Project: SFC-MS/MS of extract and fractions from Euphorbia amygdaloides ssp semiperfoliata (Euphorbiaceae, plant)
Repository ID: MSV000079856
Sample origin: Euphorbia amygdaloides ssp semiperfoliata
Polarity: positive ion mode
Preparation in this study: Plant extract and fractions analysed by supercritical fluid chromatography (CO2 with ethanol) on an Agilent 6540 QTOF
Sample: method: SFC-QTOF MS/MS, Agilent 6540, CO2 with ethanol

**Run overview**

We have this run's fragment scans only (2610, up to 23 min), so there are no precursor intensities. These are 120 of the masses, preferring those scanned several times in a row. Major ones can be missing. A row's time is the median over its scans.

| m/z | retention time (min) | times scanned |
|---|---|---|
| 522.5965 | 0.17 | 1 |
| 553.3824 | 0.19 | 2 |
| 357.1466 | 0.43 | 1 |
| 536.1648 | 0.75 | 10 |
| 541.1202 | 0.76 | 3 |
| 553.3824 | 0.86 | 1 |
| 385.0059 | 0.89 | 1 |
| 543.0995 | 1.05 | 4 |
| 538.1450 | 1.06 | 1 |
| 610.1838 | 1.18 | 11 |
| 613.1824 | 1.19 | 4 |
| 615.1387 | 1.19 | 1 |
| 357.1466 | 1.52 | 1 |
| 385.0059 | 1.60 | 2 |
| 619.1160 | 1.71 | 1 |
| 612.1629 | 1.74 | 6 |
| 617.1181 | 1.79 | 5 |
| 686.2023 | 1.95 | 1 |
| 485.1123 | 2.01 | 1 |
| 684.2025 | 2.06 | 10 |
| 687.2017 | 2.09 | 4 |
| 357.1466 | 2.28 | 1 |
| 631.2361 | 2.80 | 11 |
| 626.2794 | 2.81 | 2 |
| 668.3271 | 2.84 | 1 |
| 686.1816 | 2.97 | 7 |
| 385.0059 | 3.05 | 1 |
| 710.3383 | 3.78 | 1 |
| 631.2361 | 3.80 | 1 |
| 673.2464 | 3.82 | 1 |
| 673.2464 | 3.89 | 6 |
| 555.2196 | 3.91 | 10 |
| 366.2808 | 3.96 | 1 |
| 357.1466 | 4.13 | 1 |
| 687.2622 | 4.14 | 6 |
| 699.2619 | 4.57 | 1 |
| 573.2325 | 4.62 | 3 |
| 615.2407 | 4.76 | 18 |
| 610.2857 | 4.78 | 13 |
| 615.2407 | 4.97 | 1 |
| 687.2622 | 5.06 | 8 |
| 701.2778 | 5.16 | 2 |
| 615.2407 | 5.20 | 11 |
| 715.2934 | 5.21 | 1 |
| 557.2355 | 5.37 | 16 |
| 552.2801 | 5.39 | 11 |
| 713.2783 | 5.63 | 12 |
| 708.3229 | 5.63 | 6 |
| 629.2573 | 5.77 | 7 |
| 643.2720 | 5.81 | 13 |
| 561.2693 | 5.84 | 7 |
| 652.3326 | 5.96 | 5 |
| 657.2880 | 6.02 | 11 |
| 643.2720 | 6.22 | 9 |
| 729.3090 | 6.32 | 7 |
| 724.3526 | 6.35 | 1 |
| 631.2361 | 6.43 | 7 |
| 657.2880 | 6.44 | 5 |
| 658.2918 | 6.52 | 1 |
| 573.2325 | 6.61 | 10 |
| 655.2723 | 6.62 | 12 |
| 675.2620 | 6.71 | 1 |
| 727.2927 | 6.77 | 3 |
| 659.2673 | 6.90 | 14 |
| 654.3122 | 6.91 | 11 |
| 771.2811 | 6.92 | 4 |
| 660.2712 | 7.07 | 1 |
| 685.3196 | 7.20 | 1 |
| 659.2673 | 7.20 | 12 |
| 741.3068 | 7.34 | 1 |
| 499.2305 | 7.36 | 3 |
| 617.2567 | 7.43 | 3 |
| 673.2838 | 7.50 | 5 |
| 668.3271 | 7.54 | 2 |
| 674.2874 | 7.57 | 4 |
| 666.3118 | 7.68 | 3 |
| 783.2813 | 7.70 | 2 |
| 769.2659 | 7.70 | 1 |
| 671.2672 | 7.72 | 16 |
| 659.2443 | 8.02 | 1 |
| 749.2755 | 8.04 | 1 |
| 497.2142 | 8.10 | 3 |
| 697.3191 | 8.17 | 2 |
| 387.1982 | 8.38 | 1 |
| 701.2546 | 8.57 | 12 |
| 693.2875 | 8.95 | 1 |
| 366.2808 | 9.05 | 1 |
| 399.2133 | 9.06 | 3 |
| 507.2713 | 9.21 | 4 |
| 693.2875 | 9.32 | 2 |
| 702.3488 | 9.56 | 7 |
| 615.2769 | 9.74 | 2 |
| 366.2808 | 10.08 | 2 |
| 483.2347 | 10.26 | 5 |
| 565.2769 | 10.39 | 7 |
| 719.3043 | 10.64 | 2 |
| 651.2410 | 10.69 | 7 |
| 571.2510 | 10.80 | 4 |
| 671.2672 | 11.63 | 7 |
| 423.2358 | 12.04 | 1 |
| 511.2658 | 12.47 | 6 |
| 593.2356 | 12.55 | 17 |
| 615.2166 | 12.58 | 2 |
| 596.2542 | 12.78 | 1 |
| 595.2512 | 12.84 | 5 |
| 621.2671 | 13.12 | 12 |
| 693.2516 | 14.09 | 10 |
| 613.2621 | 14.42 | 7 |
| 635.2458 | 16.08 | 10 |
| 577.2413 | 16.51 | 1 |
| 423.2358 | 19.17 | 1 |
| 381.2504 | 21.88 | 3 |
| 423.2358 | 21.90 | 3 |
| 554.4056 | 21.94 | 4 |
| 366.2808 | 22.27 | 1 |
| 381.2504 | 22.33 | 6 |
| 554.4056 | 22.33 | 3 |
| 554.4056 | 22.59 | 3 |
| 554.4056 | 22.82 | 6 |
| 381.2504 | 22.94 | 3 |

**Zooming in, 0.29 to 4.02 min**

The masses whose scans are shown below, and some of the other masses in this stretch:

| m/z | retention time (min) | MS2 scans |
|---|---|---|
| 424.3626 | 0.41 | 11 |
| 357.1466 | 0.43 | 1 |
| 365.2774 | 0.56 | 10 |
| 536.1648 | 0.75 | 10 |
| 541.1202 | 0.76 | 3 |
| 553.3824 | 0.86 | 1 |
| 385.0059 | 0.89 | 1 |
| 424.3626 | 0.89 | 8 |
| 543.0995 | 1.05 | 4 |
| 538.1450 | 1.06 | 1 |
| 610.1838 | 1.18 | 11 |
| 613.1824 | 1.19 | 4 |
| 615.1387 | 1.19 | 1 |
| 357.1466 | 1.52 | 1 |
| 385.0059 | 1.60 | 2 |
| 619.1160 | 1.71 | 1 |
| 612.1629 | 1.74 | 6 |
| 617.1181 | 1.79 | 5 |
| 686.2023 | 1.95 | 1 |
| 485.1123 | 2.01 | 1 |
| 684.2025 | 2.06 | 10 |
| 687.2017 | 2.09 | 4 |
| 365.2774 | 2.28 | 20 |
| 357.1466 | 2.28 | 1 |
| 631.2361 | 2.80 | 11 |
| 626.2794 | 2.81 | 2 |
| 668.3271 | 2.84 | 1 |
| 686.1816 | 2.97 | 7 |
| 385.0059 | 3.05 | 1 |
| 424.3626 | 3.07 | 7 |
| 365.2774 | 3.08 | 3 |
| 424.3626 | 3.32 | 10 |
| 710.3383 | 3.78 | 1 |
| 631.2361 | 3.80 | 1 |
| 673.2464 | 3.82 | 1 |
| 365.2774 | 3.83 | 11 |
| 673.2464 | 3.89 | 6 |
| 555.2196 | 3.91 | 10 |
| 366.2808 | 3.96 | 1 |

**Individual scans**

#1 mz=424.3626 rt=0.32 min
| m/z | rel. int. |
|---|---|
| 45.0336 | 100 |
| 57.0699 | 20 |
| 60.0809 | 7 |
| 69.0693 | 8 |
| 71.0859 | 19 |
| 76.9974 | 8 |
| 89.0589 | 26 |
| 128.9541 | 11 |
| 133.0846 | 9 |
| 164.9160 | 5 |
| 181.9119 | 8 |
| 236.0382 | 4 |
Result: [M+NH4]+ of C22H46O6: Laureth-5, CCCCCCCCCCCCOCCOCCOCCOCCOCCO, or an isomer much like it. Likely class: Organooxygen compounds.
Candidates for C22H46O6 [M+NH4]+, with the chance of each: Laureth-5, CCCCCCCCCCCCOCCOCCOCCOCCOCCO: 0.37; not listed: 0.63
Annotated peaks: 71.0859: C5H11+; 69.0693: C5H9+; 57.0699: C4H9+; 45.0336: C2H5O+

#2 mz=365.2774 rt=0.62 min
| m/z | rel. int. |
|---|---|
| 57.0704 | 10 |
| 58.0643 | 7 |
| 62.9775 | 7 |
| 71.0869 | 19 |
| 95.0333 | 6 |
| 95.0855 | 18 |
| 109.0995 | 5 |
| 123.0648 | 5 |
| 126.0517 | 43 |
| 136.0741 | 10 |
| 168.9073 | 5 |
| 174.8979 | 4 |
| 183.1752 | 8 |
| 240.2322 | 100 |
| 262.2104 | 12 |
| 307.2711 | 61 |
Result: Likely Lauramidopropyl betaine, CCCCCCCCCCCC(=O)NCCC[N+](C)(C)CC(=O)[O-] or a close isomer (C19H38N2O3, [M+Na]+).
Annotated peaks: 307.2711: C17H36N2NaO+ (loss of C2H2O2); 240.2322: C15H30NO+; 183.1752: C12H23O+; 126.0517: C4H9NNaO2+; 95.0855: C7H11+; 71.0869: C5H11+; 58.0643: C3H8N+; 57.0704: C4H9+

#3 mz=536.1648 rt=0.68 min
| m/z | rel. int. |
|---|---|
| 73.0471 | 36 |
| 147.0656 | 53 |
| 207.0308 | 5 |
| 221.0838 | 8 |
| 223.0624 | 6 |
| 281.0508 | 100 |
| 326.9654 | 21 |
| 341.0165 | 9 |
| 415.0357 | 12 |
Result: Likely siloxane background ion.

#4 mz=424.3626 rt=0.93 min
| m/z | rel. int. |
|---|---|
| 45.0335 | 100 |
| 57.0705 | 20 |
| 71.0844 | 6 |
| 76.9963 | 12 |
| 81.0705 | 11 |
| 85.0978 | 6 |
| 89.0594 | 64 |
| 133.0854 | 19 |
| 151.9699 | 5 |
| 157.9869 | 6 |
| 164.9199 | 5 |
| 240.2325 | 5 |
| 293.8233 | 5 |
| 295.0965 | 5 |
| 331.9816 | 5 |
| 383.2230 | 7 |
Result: [M+NH4]+ of C22H46O6: Laureth-5, CCCCCCCCCCCCOCCOCCOCCOCCOCCO, or an isomer much like it.
Candidates for C22H46O6 [M+NH4]+, with the chance of each: Laureth-5, CCCCCCCCCCCCOCCOCCOCCOCCOCCO: 0.37; not listed: 0.63
Annotated peaks: 81.0705: C6H9+; 71.0844: C5H11+; 57.0705: C4H9+; 45.0335: C2H5O+

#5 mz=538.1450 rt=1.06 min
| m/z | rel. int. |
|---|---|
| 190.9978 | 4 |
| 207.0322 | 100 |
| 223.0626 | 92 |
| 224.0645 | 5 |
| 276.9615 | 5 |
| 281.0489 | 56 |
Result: Likely siloxane background ion.

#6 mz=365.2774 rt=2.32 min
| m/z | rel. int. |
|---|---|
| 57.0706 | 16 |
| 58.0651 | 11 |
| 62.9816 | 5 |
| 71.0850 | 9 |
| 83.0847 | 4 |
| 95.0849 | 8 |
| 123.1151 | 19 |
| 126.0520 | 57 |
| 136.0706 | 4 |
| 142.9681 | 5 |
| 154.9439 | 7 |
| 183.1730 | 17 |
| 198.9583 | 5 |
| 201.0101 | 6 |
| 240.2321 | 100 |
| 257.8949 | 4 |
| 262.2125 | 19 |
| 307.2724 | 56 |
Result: Likely Lauramidopropyl betaine, CCCCCCCCCCCC(=O)NCCC[N+](C)(C)CC(=O)[O-] or a close isomer (C19H38N2O3, [M+Na]+). Likely class: Carboxylic acids and derivatives.
Annotated peaks: 262.2125: C15H29NNaO+; 240.2321: C15H30NO+; 183.1730: C12H23O+; 126.0520: C4H9NNaO2+; 95.0849: C7H11+; 83.0847: C6H11+; 71.0850: C5H11+; 58.0651: C3H8N+; 57.0706: C4H9+

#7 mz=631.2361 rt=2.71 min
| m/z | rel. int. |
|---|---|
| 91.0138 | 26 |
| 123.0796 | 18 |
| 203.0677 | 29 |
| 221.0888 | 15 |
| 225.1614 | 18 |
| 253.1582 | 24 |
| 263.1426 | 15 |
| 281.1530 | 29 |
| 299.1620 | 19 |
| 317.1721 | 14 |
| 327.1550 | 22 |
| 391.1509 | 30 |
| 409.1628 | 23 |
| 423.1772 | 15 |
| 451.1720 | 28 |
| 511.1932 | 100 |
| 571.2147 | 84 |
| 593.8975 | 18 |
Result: Ion C30H40NaO13+, likely [M+Na]+ of C30H40O13; structure open.
Annotated peaks: 571.2147: C28H36NaO11+ (loss of C2H4O2); 451.1720: C24H28NaO7+; 391.1509: C22H24NaO5+; 327.1550: C18H24NaO4+; 203.0677: C10H12NaO3+

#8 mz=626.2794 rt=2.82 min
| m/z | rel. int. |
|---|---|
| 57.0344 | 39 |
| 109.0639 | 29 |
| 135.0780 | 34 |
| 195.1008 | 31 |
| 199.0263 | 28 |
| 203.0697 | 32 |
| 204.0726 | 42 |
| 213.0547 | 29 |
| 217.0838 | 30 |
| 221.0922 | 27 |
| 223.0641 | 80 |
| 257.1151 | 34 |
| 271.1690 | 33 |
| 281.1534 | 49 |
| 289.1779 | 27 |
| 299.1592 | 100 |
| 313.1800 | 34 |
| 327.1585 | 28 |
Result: Appears at about the same time as scan 7, and together they fit one molecule, C30H40O13, as [M+Na]+ there and [M+NH4]+ here. So this ion is probably C30H44NO13+.
Annotated peaks: 327.1585: C20H23O4+; 313.1800: C20H25O3+; 289.1779: C18H25O3+; 281.1534: C19H21O2+; 271.1690: C18H23O2+; 257.1151: C16H17O3+; 217.0838: C13H13O3+; 213.0547: C13H9O3+; 203.0697: C12H11O3+; 195.1008: C11H15O3+; 109.0639: C7H9O+; 57.0344: C3H5O+

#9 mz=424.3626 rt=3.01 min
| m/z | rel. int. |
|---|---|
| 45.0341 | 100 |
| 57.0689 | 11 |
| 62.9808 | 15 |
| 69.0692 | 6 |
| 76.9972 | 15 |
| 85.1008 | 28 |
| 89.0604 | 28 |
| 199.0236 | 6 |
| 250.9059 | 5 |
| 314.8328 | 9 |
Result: [M+NH4]+ of C22H46O6: Laureth-5, CCCCCCCCCCCCOCCOCCOCCOCCOCCO, or an isomer much like it. Likely class: Organooxygen compounds.
Candidates for C22H46O6 [M+NH4]+, with the chance of each: Laureth-5, CCCCCCCCCCCCOCCOCCOCCOCCOCCO: 0.36; not listed: 0.64
Annotated peaks: 85.1008: C6H13+; 69.0692: C5H9+; 57.0689: C4H9+; 45.0341: C2H5O+

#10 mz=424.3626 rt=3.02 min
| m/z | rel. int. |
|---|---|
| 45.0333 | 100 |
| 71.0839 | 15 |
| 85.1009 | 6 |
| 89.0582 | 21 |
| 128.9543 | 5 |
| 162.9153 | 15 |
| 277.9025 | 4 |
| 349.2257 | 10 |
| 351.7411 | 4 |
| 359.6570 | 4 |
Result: [M+NH4]+ of C22H46O6: Laureth-5, CCCCCCCCCCCCOCCOCCOCCOCCOCCO, or an isomer much like it. Likely class: Organooxygen compounds.
Candidates for C22H46O6 [M+NH4]+, with the chance of each: Laureth-5, CCCCCCCCCCCCOCCOCCOCCOCCOCCO: 0.36; not listed: 0.64
Annotated peaks: 85.1009: C6H13+; 45.0333: C2H5O+

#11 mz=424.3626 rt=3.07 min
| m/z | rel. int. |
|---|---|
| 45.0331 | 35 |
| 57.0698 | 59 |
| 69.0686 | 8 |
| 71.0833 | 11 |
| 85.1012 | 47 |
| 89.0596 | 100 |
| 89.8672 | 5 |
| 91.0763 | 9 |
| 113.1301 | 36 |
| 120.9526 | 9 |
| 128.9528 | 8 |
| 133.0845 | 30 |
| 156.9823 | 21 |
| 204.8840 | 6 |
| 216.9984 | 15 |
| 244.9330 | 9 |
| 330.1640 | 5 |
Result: [M+NH4]+ of C22H46O6: Laureth-5, CCCCCCCCCCCCOCCOCCOCCOCCOCCO, or an isomer much like it. Likely class: Organooxygen compounds.
Candidates for C22H46O6 [M+NH4]+, with the chance of each: Laureth-5, CCCCCCCCCCCCOCCOCCOCCOCCOCCO: 0.36; not listed: 0.64
Annotated peaks: 91.0763: C4H11O2+; 85.1012: C6H13+; 69.0686: C5H9+; 57.0698: C4H9+; 45.0331: C2H5O+

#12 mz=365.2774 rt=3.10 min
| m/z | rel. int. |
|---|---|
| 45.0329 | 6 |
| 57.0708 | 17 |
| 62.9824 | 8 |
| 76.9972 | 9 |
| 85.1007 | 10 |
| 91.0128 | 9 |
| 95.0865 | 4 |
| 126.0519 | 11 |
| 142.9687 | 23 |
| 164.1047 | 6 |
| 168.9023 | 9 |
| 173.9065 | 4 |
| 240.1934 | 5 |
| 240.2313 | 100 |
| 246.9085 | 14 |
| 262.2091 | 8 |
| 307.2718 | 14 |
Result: [M+Na]+ of C19H38N2O3; a weak lead is Lauramidopropyl betaine, CCCCCCCCCCCC(=O)NCCC[N+](C)(C)CC(=O)[O-] or something close to it.
Annotated peaks: 240.2313: C15H30NO+; 164.1047: C8H15NNaO+; 126.0519: C4H9NNaO2+; 95.0865: C7H11+; 85.1007: C6H13+; 57.0708: C4H9+; 45.0329: C2H5O+

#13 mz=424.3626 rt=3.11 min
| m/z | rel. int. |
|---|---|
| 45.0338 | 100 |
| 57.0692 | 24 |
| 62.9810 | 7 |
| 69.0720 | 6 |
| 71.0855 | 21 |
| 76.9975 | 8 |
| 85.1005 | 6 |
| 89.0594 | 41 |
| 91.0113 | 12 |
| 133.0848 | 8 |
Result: [M+NH4]+ of C22H46O6: Laureth-5, CCCCCCCCCCCCOCCOCCOCCOCCOCCO, or an isomer much like it. Likely class: Organooxygen compounds.
Candidates for C22H46O6 [M+NH4]+, with the chance of each: Laureth-5, CCCCCCCCCCCCOCCOCCOCCOCCOCCO: 0.38; not listed: 0.62
Annotated peaks: 85.1005: C6H13+; 71.0855: C5H11+; 57.0692: C4H9+; 45.0338: C2H5O+

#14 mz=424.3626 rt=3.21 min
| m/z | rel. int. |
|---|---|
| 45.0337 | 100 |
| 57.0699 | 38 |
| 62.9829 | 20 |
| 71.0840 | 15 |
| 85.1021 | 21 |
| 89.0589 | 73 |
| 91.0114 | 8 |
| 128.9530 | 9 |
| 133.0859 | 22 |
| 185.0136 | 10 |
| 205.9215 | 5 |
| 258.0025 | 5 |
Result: [M+NH4]+ of C22H46O6: Laureth-5, CCCCCCCCCCCCOCCOCCOCCOCCOCCO, or an isomer much like it.
Candidates for C22H46O6 [M+NH4]+, with the chance of each: Laureth-5, CCCCCCCCCCCCOCCOCCOCCOCCOCCO: 0.38; not listed: 0.62
Annotated peaks: 85.1021: C6H13+; 71.0840: C5H11+; 57.0699: C4H9+; 45.0337: C2H5O+

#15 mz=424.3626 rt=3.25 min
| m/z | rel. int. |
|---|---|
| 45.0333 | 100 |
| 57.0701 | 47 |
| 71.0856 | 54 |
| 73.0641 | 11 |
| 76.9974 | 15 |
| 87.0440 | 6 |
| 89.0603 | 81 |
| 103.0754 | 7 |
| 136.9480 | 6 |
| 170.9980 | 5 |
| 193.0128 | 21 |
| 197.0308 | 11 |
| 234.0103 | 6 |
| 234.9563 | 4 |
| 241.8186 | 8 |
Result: [M+NH4]+ of C22H46O6: Laureth-5, CCCCCCCCCCCCOCCOCCOCCOCCOCCO, or an isomer much like it. Likely class: Organooxygen compounds.
Candidates for C22H46O6 [M+NH4]+, with the chance of each: Laureth-5, CCCCCCCCCCCCOCCOCCOCCOCCOCCO: 0.37; not listed: 0.63
Annotated peaks: 103.0754: C5H11O2+; 87.0440: C4H7O2+; 73.0641: C4H9O+; 71.0856: C5H11+; 57.0701: C4H9+; 45.0333: C2H5O+

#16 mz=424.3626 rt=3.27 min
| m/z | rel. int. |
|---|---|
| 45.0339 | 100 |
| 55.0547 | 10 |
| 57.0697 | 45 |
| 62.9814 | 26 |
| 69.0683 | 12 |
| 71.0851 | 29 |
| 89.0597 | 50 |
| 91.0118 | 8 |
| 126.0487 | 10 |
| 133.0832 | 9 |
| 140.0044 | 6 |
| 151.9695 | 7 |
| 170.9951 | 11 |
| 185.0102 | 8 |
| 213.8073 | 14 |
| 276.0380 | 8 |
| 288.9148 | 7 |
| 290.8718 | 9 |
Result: [M+NH4]+ of C22H46O6: Laureth-5, CCCCCCCCCCCCOCCOCCOCCOCCOCCO, or an isomer much like it. Likely class: Organooxygen compounds.
Candidates for C22H46O6 [M+NH4]+, with the chance of each: Laureth-5, CCCCCCCCCCCCOCCOCCOCCOCCOCCO: 0.36; not listed: 0.64
Annotated peaks: 71.0851: C5H11+; 69.0683: C5H9+; 57.0697: C4H9+; 55.0547: C4H7+; 45.0339: C2H5O+

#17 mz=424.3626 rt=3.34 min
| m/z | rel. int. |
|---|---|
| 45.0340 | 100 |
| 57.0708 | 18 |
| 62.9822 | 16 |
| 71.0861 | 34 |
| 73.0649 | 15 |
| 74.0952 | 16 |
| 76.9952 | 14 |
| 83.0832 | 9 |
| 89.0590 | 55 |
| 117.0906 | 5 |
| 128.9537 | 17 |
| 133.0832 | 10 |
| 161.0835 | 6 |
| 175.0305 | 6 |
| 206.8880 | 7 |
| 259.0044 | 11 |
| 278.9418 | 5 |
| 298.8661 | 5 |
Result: [M+NH4]+ of C22H46O6: Laureth-5, CCCCCCCCCCCCOCCOCCOCCOCCOCCO, or an isomer much like it. Likely class: Organooxygen compounds.
Candidates for C22H46O6 [M+NH4]+, with the chance of each: Laureth-5, CCCCCCCCCCCCOCCOCCOCCOCCOCCO: 0.37; not listed: 0.63
Annotated peaks: 117.0906: C6H13O2+; 73.0649: C4H9O+; 71.0861: C5H11+; 57.0708: C4H9+; 45.0340: C2H5O+

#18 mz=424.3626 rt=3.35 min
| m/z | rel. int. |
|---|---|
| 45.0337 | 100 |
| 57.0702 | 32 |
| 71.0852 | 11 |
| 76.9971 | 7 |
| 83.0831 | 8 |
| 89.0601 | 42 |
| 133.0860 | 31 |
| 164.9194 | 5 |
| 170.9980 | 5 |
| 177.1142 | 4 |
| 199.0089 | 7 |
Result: [M+NH4]+ of C22H46O6: Laureth-5, CCCCCCCCCCCCOCCOCCOCCOCCOCCO, or an isomer much like it. Likely class: Organooxygen compounds.
Candidates for C22H46O6 [M+NH4]+, with the chance of each: Laureth-5, CCCCCCCCCCCCOCCOCCOCCOCCOCCO: 0.37; not listed: 0.63
Annotated peaks: 71.0852: C5H11+; 57.0702: C4H9+; 45.0337: C2H5O+

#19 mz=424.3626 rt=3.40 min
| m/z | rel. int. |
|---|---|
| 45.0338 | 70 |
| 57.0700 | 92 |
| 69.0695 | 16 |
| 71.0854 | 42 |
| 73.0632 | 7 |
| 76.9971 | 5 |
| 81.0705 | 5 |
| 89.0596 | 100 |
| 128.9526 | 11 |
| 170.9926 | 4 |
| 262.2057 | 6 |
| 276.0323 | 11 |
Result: [M+NH4]+ of C22H46O6: Laureth-5, CCCCCCCCCCCCOCCOCCOCCOCCOCCO, or an isomer much like it. Likely class: Organooxygen compounds.
Candidates for C22H46O6 [M+NH4]+, with the chance of each: Laureth-5, CCCCCCCCCCCCOCCOCCOCCOCCOCCO: 0.37; not listed: 0.63
Annotated peaks: 81.0705: C6H9+; 71.0854: C5H11+; 69.0695: C5H9+; 57.0700: C4H9+; 45.0338: C2H5O+

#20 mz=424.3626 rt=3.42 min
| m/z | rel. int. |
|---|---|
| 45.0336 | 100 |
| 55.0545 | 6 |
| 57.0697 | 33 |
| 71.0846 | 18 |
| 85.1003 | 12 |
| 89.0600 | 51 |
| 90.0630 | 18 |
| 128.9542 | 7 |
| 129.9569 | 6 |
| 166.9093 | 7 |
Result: [M+NH4]+ of C22H46O6: Laureth-5, CCCCCCCCCCCCOCCOCCOCCOCCOCCO, or an isomer much like it. Likely class: Organooxygen compounds.
Candidates for C22H46O6 [M+NH4]+, with the chance of each: Laureth-5, CCCCCCCCCCCCOCCOCCOCCOCCOCCO: 0.37; not listed: 0.63
Annotated peaks: 85.1003: C6H13+; 71.0846: C5H11+; 57.0697: C4H9+; 55.0545: C4H7+; 45.0336: C2H5O+

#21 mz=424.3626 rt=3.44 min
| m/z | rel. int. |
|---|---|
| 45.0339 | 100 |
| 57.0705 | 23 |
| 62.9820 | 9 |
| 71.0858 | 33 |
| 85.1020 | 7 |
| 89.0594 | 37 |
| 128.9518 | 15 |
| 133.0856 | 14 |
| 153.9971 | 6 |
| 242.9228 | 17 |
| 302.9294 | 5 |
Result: [M+NH4]+ of C22H46O6: Laureth-5, CCCCCCCCCCCCOCCOCCOCCOCCOCCO, or an isomer much like it. Likely class: Organooxygen compounds.
Candidates for C22H46O6 [M+NH4]+, with the chance of each: Laureth-5, CCCCCCCCCCCCOCCOCCOCCOCCOCCO: 0.38; not listed: 0.62
Annotated peaks: 85.1020: C6H13+; 71.0858: C5H11+; 57.0705: C4H9+; 45.0339: C2H5O+

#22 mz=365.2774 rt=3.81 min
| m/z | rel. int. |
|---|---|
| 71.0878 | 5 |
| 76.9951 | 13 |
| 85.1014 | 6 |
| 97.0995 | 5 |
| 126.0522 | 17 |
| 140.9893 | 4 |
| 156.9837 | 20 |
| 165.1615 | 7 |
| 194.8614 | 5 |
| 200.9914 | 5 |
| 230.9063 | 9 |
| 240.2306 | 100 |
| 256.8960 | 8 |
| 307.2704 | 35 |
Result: [M+Na]+ of C19H38N2O3: Lauramidopropyl betaine, CCCCCCCCCCCC(=O)NCCC[N+](C)(C)CC(=O)[O-], or an isomer much like it.
Annotated peaks: 307.2704: C17H36N2NaO+ (loss of C2H2O2); 240.2306: C15H30NO+; 126.0522: C4H9NNaO2+; 85.1014: C6H13+

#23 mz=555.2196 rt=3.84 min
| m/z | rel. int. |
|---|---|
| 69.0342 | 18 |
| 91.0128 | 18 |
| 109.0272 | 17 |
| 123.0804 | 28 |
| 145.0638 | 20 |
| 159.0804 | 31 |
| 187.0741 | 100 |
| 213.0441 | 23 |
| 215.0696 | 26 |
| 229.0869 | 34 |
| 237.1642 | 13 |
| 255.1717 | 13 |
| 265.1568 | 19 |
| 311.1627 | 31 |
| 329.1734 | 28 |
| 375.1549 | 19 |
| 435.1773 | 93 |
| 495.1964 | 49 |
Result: Ion C28H36NaO10+, likely [M+Na]+ of C28H36O10; structure open.
Annotated peaks: 495.1964: C26H32NaO8+ (loss of C2H4O2); 375.1549: C22H24NaO4+; 255.1717: C16H24NaO+; 237.1642: C18H21+; 229.0869: C14H13O3+; 159.0804: C11H11O+; 123.0804: C8H11O+; 69.0342: C4H5O+

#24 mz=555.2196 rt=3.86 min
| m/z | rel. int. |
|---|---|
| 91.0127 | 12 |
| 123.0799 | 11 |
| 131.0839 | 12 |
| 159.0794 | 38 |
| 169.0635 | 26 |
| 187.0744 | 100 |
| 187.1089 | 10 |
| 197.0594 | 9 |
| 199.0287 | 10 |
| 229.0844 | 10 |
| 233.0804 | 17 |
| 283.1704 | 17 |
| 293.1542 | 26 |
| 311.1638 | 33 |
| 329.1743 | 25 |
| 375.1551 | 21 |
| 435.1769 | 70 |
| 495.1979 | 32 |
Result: Ion C28H36NaO10+, likely [M+Na]+ of C28H36O10; structure open.
Annotated peaks: 495.1979: C26H32NaO8+ (loss of C2H4O2); 375.1551: C22H24NaO4+; 293.1542: C20H21O2+; 283.1704: C19H23O2+; 197.0594: C13H9O2+; 187.1089: C11H16NaO+; 123.0799: C8H11O+

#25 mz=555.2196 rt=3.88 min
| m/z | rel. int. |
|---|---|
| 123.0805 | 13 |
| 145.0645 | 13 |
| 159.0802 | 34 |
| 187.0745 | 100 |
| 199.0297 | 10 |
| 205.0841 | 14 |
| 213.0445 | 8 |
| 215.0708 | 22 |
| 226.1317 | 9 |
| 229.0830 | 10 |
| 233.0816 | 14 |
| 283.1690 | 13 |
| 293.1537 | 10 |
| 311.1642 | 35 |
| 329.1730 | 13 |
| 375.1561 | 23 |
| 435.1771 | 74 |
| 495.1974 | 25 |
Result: Ion C28H36NaO10+, likely [M+Na]+ of C28H36O10; structure open.
Annotated peaks: 495.1974: C26H32NaO8+ (loss of C2H4O2); 375.1561: C22H24NaO4+; 233.0816: C13H13O4+; 229.0830: C12H14NaO3+; 215.0708: C13H11O3+; 159.0802: C11H11O+; 145.0645: C10H9O+; 123.0805: C8H11O+

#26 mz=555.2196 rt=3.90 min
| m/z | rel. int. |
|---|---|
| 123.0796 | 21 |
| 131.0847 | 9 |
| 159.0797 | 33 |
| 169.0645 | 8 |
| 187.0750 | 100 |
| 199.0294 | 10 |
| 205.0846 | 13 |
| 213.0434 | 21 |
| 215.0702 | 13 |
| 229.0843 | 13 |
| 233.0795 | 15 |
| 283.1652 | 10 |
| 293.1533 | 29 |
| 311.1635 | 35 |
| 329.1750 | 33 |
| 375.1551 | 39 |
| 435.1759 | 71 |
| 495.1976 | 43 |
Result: Ion C28H36NaO10+, likely [M+Na]+ of C28H36O10; structure open.
Annotated peaks: 495.1976: C26H32NaO8+ (loss of C2H4O2); 375.1551: C22H24NaO4+; 283.1652: C17H24NaO2+; 215.0702: C13H11O3+; 187.0750: C12H11O2+; 169.0645: C12H9O+; 159.0797: C11H11O+

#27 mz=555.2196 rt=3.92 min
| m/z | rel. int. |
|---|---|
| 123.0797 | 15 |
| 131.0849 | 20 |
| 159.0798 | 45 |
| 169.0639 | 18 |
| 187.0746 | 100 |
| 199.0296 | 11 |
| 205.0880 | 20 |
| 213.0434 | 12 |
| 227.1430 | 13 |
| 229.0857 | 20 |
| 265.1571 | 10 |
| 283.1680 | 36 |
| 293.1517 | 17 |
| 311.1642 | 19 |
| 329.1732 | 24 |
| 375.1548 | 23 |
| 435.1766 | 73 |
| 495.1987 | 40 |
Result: Ion C28H36NaO10+, likely [M+Na]+ of C28H36O10; structure open.
Annotated peaks: 495.1987: C26H32NaO8+ (loss of C2H4O2); 375.1548: C22H24NaO4+; 227.1430: C16H19O+; 205.0880: C12H13O3+; 159.0798: C11H11O+; 131.0849: C10H11+; 123.0797: C8H11O+

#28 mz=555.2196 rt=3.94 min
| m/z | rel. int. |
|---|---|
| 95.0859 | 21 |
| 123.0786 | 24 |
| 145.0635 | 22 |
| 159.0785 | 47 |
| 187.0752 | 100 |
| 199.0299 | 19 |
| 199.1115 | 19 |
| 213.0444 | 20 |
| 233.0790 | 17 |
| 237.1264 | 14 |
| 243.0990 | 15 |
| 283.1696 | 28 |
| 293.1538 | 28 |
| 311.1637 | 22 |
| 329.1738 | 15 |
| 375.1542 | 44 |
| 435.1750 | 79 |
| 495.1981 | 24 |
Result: Ion C28H36NaO10+, likely [M+Na]+ of C28H36O10; structure open.
Annotated peaks: 495.1981: C26H32NaO8+ (loss of C2H4O2); 435.1750: C24H28NaO6+; 375.1542: C22H24NaO4+; 243.0990: C13H16NaO3+; 199.1115: C14H15O+; 187.0752: C12H11O2+; 159.0785: C9H12NaO+; 123.0786: C6H12NaO+; 95.0859: C7H11+

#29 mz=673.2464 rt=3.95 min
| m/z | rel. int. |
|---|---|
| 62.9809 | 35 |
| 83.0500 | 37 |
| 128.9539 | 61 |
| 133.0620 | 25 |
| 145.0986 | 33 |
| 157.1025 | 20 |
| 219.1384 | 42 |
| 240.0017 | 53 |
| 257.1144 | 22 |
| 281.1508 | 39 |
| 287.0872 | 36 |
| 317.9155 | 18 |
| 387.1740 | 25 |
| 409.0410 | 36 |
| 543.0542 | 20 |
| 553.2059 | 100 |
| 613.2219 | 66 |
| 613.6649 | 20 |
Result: Tentative composition C32H42NaO14+.
Annotated peaks: 613.2219: C30H38NaO12+ (loss of C2H4O2); 387.1740: C20H28NaO6+; 281.1508: C17H22NaO2+; 257.1144: C14H18NaO3+; 219.1384: C14H19O2+; 157.1025: C12H13+; 133.0620: C7H10NaO+; 83.0500: C5H7O+

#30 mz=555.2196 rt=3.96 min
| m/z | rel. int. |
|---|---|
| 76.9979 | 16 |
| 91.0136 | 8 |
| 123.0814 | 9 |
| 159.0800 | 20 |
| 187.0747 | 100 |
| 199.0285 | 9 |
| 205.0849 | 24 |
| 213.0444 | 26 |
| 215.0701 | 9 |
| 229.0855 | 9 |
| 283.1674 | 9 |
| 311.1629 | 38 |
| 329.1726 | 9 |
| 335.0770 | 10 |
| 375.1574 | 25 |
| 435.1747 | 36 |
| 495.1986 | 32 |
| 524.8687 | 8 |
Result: Ion C28H36NaO10+, likely [M+Na]+ of C28H36O10; structure open.
Annotated peaks: 495.1986: C26H32NaO8+ (loss of C2H4O2); 435.1747: C24H28NaO6+; 375.1574: C22H24NaO4+; 215.0701: C13H11O3+; 159.0800: C11H11O+; 123.0814: C8H11O+

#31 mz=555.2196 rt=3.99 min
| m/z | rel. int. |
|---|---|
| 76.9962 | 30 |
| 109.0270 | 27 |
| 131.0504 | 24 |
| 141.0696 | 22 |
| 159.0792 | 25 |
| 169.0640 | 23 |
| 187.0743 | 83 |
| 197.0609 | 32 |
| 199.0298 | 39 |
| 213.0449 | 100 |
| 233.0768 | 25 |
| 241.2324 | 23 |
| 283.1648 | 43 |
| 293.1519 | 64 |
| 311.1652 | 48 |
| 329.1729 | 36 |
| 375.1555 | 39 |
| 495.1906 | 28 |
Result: Ion C28H36NaO10+, likely [M+Na]+ of C28H36O10; structure open.
Annotated peaks: 375.1555: C22H24NaO4+; 311.1652: C20H23O3+; 283.1648: C17H24NaO2+; 233.0768: C11H14NaO4+; 197.0609: C13H9O2+; 141.0696: C11H9+; 131.0504: C9H7O+

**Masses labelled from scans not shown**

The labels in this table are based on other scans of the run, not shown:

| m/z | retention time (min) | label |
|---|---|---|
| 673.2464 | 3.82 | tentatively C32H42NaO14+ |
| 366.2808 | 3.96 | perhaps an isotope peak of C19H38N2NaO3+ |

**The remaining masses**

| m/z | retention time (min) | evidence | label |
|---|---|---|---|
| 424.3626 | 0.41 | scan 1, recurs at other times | Laureth-5 or an isomer, C22H46O6 [M+NH4]+, usually a lab contaminant (perhaps background, or a peak's tail) |
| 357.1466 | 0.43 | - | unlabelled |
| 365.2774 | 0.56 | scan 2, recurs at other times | likely Lauramidopropyl betaine or an isomer, C19H38N2O3 [M+Na]+, usually a lab contaminant (perhaps background, or a peak's tail) |
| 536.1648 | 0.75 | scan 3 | probably a siloxane background ion |
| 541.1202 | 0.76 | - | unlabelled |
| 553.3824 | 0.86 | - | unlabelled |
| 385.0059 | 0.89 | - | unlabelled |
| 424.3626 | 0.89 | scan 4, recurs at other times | Laureth-5 or an isomer, C22H46O6 [M+NH4]+, usually a lab contaminant (perhaps background, or a peak's tail) |
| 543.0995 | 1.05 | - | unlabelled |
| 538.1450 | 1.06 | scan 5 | probably a siloxane background ion |
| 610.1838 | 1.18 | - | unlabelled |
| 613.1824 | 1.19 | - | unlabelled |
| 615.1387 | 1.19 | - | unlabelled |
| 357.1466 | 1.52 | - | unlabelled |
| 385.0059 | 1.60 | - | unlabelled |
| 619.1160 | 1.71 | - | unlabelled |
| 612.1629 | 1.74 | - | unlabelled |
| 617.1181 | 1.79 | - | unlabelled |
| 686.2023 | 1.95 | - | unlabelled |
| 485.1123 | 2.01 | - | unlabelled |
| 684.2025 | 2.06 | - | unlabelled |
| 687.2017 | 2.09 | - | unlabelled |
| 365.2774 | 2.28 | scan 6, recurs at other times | likely Lauramidopropyl betaine or an isomer, C19H38N2O3 [M+Na]+, usually a lab contaminant (perhaps background, or a peak's tail) |
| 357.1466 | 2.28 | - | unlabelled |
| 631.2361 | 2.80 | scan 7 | probably C30H40O13 [M+Na]+ |
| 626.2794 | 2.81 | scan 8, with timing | probably [M+NH4]+ of the molecule that gives 631.2361 (C30H40O13) |
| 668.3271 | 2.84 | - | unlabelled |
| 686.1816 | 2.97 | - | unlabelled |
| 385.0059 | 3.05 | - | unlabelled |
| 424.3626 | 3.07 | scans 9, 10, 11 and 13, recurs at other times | Laureth-5 or an isomer, C22H46O6 [M+NH4]+, usually a lab contaminant (perhaps background, or a peak's tail) |
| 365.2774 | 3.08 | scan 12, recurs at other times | tentatively Lauramidopropyl betaine or an isomer, C19H38N2O3 [M+Na]+, usually a lab contaminant (perhaps background, or a peak's tail) |
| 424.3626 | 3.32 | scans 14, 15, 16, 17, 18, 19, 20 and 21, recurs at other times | Laureth-5 or an isomer, C22H46O6 [M+NH4]+, usually a lab contaminant (perhaps background, or a peak's tail) |
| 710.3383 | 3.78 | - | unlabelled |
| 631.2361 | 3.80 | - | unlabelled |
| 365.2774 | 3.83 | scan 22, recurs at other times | Lauramidopropyl betaine or an isomer, C19H38N2O3 [M+Na]+, usually a lab contaminant (perhaps background, or a peak's tail) |
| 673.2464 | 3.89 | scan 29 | tentatively C32H42NaO14+ |
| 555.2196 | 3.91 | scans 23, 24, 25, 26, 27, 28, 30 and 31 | probably C28H36O10 [M+Na]+ |

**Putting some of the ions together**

- At 2.80 min, 2 masses probably come from one molecule, C30H40O13: 631.2361 [M+Na]+ and 626.2794 [M+NH4]+.